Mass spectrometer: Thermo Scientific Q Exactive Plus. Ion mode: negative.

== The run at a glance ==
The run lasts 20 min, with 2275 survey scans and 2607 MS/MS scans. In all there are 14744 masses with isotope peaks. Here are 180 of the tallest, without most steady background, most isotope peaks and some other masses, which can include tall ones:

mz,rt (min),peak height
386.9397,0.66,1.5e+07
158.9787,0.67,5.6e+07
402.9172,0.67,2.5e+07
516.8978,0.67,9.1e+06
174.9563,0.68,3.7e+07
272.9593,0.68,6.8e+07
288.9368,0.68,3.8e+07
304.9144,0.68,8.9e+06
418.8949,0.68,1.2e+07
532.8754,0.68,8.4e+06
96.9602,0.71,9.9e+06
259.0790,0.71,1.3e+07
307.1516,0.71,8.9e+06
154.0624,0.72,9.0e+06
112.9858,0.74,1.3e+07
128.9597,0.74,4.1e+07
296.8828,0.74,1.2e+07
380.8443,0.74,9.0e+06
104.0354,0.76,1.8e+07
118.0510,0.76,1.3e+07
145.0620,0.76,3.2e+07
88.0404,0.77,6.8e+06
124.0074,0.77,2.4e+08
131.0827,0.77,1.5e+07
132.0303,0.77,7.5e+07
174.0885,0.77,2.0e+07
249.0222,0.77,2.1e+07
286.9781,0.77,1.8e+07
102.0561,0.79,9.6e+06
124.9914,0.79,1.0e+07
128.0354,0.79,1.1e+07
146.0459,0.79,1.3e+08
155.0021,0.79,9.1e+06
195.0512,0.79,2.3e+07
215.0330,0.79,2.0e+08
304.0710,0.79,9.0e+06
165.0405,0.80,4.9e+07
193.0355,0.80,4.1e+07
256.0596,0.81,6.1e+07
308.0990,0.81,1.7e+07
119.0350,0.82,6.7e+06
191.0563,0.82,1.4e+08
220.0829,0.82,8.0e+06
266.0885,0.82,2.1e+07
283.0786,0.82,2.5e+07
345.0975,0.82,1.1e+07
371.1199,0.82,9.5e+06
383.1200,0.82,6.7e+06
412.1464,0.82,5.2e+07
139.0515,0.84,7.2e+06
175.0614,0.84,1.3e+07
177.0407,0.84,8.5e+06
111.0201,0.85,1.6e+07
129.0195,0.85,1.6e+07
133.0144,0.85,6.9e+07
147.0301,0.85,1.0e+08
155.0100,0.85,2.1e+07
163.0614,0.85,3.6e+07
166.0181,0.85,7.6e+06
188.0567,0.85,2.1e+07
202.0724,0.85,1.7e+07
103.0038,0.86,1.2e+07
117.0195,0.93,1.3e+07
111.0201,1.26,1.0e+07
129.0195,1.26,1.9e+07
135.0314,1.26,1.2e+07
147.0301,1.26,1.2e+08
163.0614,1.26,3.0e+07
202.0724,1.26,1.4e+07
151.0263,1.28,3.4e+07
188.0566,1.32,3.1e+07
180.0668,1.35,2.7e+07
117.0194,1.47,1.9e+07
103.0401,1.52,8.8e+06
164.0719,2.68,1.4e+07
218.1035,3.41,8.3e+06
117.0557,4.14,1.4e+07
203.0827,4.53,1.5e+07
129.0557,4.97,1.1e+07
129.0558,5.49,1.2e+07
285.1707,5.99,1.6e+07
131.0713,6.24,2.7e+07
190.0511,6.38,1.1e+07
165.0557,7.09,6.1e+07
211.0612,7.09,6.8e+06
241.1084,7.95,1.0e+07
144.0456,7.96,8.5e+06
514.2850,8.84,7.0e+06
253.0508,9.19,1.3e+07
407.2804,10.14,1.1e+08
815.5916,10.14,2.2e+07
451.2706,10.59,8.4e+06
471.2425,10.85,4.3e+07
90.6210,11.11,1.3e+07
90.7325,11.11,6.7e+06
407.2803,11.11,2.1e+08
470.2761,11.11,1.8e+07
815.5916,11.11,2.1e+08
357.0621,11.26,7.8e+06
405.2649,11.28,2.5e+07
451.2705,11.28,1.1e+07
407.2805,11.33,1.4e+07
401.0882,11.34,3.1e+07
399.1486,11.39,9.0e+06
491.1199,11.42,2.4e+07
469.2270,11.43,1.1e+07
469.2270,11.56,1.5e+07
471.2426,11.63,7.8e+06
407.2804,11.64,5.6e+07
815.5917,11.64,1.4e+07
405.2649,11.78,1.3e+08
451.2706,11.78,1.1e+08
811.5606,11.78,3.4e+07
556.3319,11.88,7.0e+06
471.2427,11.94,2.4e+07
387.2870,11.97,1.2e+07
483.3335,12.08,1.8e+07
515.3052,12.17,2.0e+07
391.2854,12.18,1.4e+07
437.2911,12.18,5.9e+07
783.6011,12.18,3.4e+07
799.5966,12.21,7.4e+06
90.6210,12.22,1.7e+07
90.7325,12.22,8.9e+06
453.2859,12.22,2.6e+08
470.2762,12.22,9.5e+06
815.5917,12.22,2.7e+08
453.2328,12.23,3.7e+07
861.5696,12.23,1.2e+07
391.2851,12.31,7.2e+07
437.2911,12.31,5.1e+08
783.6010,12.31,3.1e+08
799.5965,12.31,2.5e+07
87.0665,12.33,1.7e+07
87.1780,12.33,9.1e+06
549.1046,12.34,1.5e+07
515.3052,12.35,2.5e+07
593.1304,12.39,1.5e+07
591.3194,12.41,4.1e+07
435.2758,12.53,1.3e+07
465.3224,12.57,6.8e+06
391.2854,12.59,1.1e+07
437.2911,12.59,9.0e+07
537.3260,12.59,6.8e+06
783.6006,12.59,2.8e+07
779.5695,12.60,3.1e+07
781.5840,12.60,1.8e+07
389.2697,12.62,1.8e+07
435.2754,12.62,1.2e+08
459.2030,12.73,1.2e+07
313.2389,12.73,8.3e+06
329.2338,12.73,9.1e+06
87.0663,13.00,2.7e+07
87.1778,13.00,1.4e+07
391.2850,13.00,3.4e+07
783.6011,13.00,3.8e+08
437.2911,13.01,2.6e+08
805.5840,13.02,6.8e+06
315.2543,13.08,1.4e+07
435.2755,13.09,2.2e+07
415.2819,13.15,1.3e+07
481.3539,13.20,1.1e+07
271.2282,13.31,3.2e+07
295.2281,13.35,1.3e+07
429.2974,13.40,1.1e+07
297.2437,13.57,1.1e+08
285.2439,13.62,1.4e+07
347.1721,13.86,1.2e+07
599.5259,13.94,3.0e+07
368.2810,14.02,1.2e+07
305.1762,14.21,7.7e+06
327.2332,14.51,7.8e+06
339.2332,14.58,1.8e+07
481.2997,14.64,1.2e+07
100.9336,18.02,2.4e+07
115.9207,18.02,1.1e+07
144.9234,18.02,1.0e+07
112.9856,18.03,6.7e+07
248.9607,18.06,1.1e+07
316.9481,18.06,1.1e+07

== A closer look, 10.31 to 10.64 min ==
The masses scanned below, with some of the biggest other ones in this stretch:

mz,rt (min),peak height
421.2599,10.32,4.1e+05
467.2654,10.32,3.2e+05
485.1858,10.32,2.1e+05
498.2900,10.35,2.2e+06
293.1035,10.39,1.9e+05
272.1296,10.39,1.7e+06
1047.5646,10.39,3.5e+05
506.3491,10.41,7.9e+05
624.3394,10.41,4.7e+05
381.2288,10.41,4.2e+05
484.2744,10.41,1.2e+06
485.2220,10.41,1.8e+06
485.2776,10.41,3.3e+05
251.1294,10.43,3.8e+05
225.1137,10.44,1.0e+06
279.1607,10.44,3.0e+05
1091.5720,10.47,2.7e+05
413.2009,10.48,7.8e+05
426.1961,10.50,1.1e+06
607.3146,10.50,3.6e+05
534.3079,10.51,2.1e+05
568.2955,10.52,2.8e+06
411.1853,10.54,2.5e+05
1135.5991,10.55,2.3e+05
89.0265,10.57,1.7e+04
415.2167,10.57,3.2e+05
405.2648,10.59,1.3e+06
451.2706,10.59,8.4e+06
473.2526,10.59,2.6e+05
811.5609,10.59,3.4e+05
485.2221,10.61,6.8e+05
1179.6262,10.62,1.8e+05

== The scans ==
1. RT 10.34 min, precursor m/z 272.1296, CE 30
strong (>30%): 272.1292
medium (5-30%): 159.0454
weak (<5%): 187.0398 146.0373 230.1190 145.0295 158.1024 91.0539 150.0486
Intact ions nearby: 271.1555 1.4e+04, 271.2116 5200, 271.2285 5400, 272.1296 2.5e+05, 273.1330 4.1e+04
C16H18NO3-; most likely C16H19NO3 as [M-H]-. No structure assigned. (p = 0.98).
Possible structures for C16H19NO3 [M-H]- (probability):
  0.24 O=C(C=CC=Cc1ccc(O)c(O)c1)N1CCCCC1
  0.76 other
Annotated peaks:
  272.1292 C16H18NO3- precursor
  230.1190 C14H16NO2- (loss of C2H2O)
  187.0398 C11H7O3- (loss of C5H11N)
  159.0454 C10H7O2-
  146.0373 C9H6O2-•
  145.0295 C9H5O2-

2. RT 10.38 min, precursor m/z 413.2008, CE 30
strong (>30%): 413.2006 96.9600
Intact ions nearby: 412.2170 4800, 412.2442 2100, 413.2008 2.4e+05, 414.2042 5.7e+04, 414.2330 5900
Ion formula probably C21H33O6S-. (p = 0.64).
Possible structures for C21H34O6S [M-H]- (probability):
  0.27 CC(=O)C1CCC2C3CCC4CC(O)(OS(=O)(=O)O)CCC4(C)C3CCC12C
  0.05 CC(O)C1(O)CCC2C3CC=C4CC(OS(=O)(=O)O)CCC4(C)C3CCC21C
  0.04 N-Palmitoyl Arginine, CC12CCC3C(CCC4CCCCC43C)C1CCC2=CC(O)(O)OS(=O)(=O)O
  0.04 5.alpha.-Pregnan-3.alpha.,17-diol-20-one 3-sulfate, CC(=O)C1(O)CCC2C3CCC4CC(OS(=O)(=O)O)CCC4(C)C3CCC21C
  0.60 other
Annotated peaks:
  413.2006 C21H33O6S- precursor
  96.9600 HO4S-

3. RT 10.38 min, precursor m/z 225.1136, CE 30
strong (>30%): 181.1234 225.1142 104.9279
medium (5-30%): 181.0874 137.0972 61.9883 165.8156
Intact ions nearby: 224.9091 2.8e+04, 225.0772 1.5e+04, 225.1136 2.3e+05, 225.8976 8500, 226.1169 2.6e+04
C12H17O4-; most likely C12H18O4 as [M-H]-. No structure assigned. (p = 0.82).
Possible structures for C12H18O4 [M-H]- (probability):
  0.05 3,7-dimethyldeca-2,7-dienedioic acid, CC(=CCC(=O)O)CCCC(C)=CC(=O)O
  0.04 2,9-dimethyldeca-2,8-dienedioic acid, CC(=CCCCCC=C(C)C(=O)O)C(=O)O
  0.04 1,7,7-trimethylbicyclo[2.2.1]heptane-2,2-dicarboxylic acid, CC1(C)C2CCC1(C)C(C(=O)O)(C(=O)O)C2
  0.87 other
Annotated peaks:
  225.1142 C12H17O4- precursor
  181.1234 C11H17O2- (loss of CO2)
  181.0874 C10H13O3- (loss of C2H4O)
  137.0972 C9H13O- (loss of C3H4O3)

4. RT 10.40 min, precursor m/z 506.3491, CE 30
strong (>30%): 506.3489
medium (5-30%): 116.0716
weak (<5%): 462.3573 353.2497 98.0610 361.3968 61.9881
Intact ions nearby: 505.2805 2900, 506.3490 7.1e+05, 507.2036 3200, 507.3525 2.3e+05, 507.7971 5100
C29H48NO6-; most likely C29H49NO6 as [M-H]-. No structure assigned. (p = 0.88). Likely class: Steroids and steroid derivatives.
Possible structures for C29H49NO6 [M-H]- (probability):
  0.19 Val-CA, CC(C)C(NC(=O)CCC(C)C1CCC2C3C(O)CC4CC(O)CCC4(C)C3CC(O)C12C)C(=O)O
  0.07 CC(CCC(=O)NCCCCC(=O)O)C1CCC2C3C(O)CC4CC(O)CCC4(C)C3CC(O)C12C (in silico)
  0.06 CC(CCC(=O)NCCCCC(=O)O)C1CCC2C3C(O)C(O)C4CC(O)CCC4(C)C3CCC12C (in silico)
  0.68 other
Annotated peaks:
  506.3489 C29H48NO6- precursor
  116.0716 C5H10NO2-

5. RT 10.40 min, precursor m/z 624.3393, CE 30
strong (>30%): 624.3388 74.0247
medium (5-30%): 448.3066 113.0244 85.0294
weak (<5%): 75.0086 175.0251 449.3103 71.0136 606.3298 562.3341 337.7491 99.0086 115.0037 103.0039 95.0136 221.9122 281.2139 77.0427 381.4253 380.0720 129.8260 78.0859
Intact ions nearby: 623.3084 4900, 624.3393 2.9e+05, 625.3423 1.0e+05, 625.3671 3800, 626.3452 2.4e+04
C32H50NO11-; most likely C32H51NO11 as [M-H]-. No structure assigned. (p = 0.98). Likely class: Steroids and steroid derivatives.
Possible structures for C32H51NO11 [M-H]- (probability):
  0.18 Glycochenodeoxycholic acid 3-glucuronide, CC(CCC(=O)NCC(=O)O)C1CCC2C3C(O)CC4CC(OC5OC(C(=O)O)C(O)C(O)C5O)CCC4(C)C3CCC12C
  0.04 CC(CCC(=O)NCC(=O)O)C1CCC2C3CCC4CC(OC5OC(C(=O)O)C(O)C(O)C5O)CCC4(C)C3CC(O)C12C (in silico)
  0.78 other
Annotated peaks:
  624.3388 C32H50NO11- precursor
  606.3298 C32H48NO10- (loss of H2O)
  448.3066 C26H42NO5-
  175.0251 C6H7O6-
  113.0244 C5H5O3-
  99.0086 C4H3O3-
  85.0294 C4H5O2-
  75.0086 C2H3O3-
  74.0247 C2H4NO2-
  71.0136 C3H3O2-

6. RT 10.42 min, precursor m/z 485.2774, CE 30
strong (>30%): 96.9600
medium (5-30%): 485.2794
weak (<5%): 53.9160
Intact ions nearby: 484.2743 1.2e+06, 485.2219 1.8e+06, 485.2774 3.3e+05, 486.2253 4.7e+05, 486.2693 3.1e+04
Candidate ion formulas, none certain: C26H45O4S2-, score 0.53. Top candidate: [M-H]- of C26H46O4S2. The spectrum may be mixed.

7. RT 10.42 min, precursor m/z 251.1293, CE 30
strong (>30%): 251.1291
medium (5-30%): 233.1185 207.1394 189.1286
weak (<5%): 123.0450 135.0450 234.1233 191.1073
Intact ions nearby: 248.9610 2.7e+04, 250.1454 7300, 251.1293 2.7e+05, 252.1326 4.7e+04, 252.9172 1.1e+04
C14H19O4-; most likely C14H20O4 as [M-H]-. No structure assigned. (p = 0.99).
Possible structures for C14H20O4 [M-H]- (probability):
  0.13 O=C(O)CCCCCCCc1cc(O)cc(O)c1 (in silico)
  0.87 other
Annotated peaks:
  251.1291 C14H19O4- precursor
  233.1185 C14H17O3- (loss of H2O)
  207.1394 C13H19O2- (loss of CO2)
  191.1073 C12H15O2- (loss of C2H4O2)
  189.1286 C13H17O- (loss of CH2O3)
  135.0450 C8H7O2-
  123.0450 C7H7O2-

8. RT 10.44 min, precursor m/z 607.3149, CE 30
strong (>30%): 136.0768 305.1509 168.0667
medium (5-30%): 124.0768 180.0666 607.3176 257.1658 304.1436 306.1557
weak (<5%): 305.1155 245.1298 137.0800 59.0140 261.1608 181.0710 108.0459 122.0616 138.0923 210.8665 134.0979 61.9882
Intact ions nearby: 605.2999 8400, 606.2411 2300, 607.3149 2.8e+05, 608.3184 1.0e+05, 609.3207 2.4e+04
C33H43N4O7-; most likely C33H44N4O7 as [M-H]-. No structure assigned. (p = 0.86). Likely class: Tetrapyrroles and derivatives.
Annotated peaks:
  607.3176 C33H43N4O7- precursor
  305.1509 C16H21N2O4-
  257.1658 C16H21N2O-
  180.0666 C9H10NO3-
  168.0667 C8H10NO3-
  136.0768 C8H10NO-
  124.0768 C7H10NO-

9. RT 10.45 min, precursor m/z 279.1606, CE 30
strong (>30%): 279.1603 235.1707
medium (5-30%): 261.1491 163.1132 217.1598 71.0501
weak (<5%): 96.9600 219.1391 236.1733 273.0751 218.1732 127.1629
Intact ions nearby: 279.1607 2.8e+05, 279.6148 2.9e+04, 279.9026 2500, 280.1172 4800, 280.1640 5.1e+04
Composition C16H23O4-; not identified further. (p = 1.00).
Annotated peaks:
  279.1603 C16H23O4- precursor
  261.1491 C16H21O3- (loss of H2O)
  235.1707 C15H23O2- (loss of CO2)
  219.1391 C14H19O2- (loss of C2H4O2)
  217.1598 C15H21O- (loss of CH2O3)
  163.1132 C11H15O-
  71.0501 C4H7O-

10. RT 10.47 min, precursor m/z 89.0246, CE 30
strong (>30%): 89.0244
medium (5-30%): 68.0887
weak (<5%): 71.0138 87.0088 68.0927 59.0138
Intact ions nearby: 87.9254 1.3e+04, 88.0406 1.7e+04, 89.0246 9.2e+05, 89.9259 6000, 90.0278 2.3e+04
C3H5O3-; most likely C3H6O3 as [M-H]-. No structure assigned.

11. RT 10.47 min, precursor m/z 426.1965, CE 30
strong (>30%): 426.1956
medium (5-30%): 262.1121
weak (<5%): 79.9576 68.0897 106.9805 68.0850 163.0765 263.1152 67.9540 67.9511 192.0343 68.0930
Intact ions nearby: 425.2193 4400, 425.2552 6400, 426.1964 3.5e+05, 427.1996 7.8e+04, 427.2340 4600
Ion formula probably C21H32NO6S-. (p = 0.54).
Annotated peaks:
  426.1956 C21H32NO6S- precursor
  262.1121 C11H20NO4S-
  163.0765 C10H11O2-
  106.9805 C2H3O3S-

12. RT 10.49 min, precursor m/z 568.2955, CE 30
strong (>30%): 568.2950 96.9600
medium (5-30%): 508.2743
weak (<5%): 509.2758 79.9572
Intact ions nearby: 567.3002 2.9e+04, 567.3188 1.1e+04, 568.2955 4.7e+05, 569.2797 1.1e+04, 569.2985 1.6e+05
Ion formula probably C29H46NO8S-. (p = 0.81).
Annotated peaks:
  568.2950 C29H46NO8S- precursor
  508.2743 C27H42NO6S- (loss of C2H4O2)
  96.9600 HO4S-

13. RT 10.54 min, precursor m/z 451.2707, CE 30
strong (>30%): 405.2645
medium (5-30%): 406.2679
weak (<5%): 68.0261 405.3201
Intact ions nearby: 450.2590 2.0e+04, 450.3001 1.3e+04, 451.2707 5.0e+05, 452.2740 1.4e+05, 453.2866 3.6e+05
Composition C25H39O7-; not identified further. (p = 0.97). Likely class: Steroids and steroid derivatives.
Annotated peaks:
  405.2645 C24H37O5- (loss of CH2O2)

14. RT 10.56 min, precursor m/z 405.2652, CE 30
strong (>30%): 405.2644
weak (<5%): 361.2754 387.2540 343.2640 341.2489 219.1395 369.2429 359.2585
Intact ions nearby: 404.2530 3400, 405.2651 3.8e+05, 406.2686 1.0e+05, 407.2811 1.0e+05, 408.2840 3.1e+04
Comes out with scan 13, and together they fit one molecule, C24H38O5, as [M+HCOO]- there and [M-H]- here. The ion is then C24H37O5-.
Annotated peaks:
  405.2644 C24H37O5- precursor
  387.2540 C24H35O4- (loss of H2O)
  369.2429 C24H33O3- (loss of 2 H2O)
  361.2754 C23H37O3- (loss of CO2)
  359.2585 C23H35O3- (loss of CH2O2)
  343.2640 C23H35O2- (loss of CH2O3)
  341.2489 C23H33O2- (loss of CH2O2 + H2O)
  219.1395 C14H19O2-

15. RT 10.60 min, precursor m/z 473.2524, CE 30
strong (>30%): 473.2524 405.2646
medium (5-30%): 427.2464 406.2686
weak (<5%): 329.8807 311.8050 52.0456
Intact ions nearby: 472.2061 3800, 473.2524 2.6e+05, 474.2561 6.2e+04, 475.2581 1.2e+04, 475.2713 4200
Appears at about the same time as scan 13, and the two masses fit one molecule, C24H38O5, as [M+HCOO]- there and [M-H+HCOONa]- here. So this ion is probably C25H38NaO7-.
Annotated peaks:
  473.2524 C25H38NaO7- precursor
  427.2464 C24H36NaO5- (loss of CH2O2)
  405.2646 C24H37O5- (loss of CHNaO2)

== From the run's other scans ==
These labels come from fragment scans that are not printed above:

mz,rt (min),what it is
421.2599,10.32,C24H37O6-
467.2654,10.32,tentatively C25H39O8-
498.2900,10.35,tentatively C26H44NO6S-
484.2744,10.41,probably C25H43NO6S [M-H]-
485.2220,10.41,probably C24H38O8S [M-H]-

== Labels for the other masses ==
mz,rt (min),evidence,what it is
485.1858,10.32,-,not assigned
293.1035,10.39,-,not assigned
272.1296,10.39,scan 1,probably C16H19NO3 [M-H]-
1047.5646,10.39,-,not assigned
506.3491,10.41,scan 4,probably C29H49NO6 [M-H]-
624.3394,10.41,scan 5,probably C32H51NO11 [M-H]-
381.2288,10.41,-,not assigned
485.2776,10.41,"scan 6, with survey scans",probably an isotope peak of 484.2744
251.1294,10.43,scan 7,probably C14H20O4 [M-H]-
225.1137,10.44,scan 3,probably C12H18O4 [M-H]-
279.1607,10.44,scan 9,C16H23O4-
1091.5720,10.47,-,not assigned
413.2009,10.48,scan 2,tentatively C21H33O6S-
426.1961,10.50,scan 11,tentatively C21H32NO6S-
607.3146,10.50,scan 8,probably C33H44N4O7 [M-H]-
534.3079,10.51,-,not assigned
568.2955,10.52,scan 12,tentatively C29H46NO8S-
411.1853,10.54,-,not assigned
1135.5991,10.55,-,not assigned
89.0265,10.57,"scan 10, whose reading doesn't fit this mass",not assigned
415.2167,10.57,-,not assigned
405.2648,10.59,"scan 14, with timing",probably [M-H]- of the molecule that gives 451.2706 (C24H38O5)
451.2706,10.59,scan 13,"C25H39O7-, which with 405.2648 and 473.2526 fits [M+HCOO]- of C24H38O5"
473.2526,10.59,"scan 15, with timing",probably [M-H+HCOONa]- of the molecule that gives 451.2706 (C24H38O5)
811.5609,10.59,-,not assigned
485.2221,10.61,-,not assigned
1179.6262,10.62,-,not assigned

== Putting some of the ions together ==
- At 10.59 min, 3 masses probably come from one molecule, C24H38O5: 451.2706 [M+HCOO]-, 405.2648 [M-H]- and 473.2526 [M-H+HCOONa]-.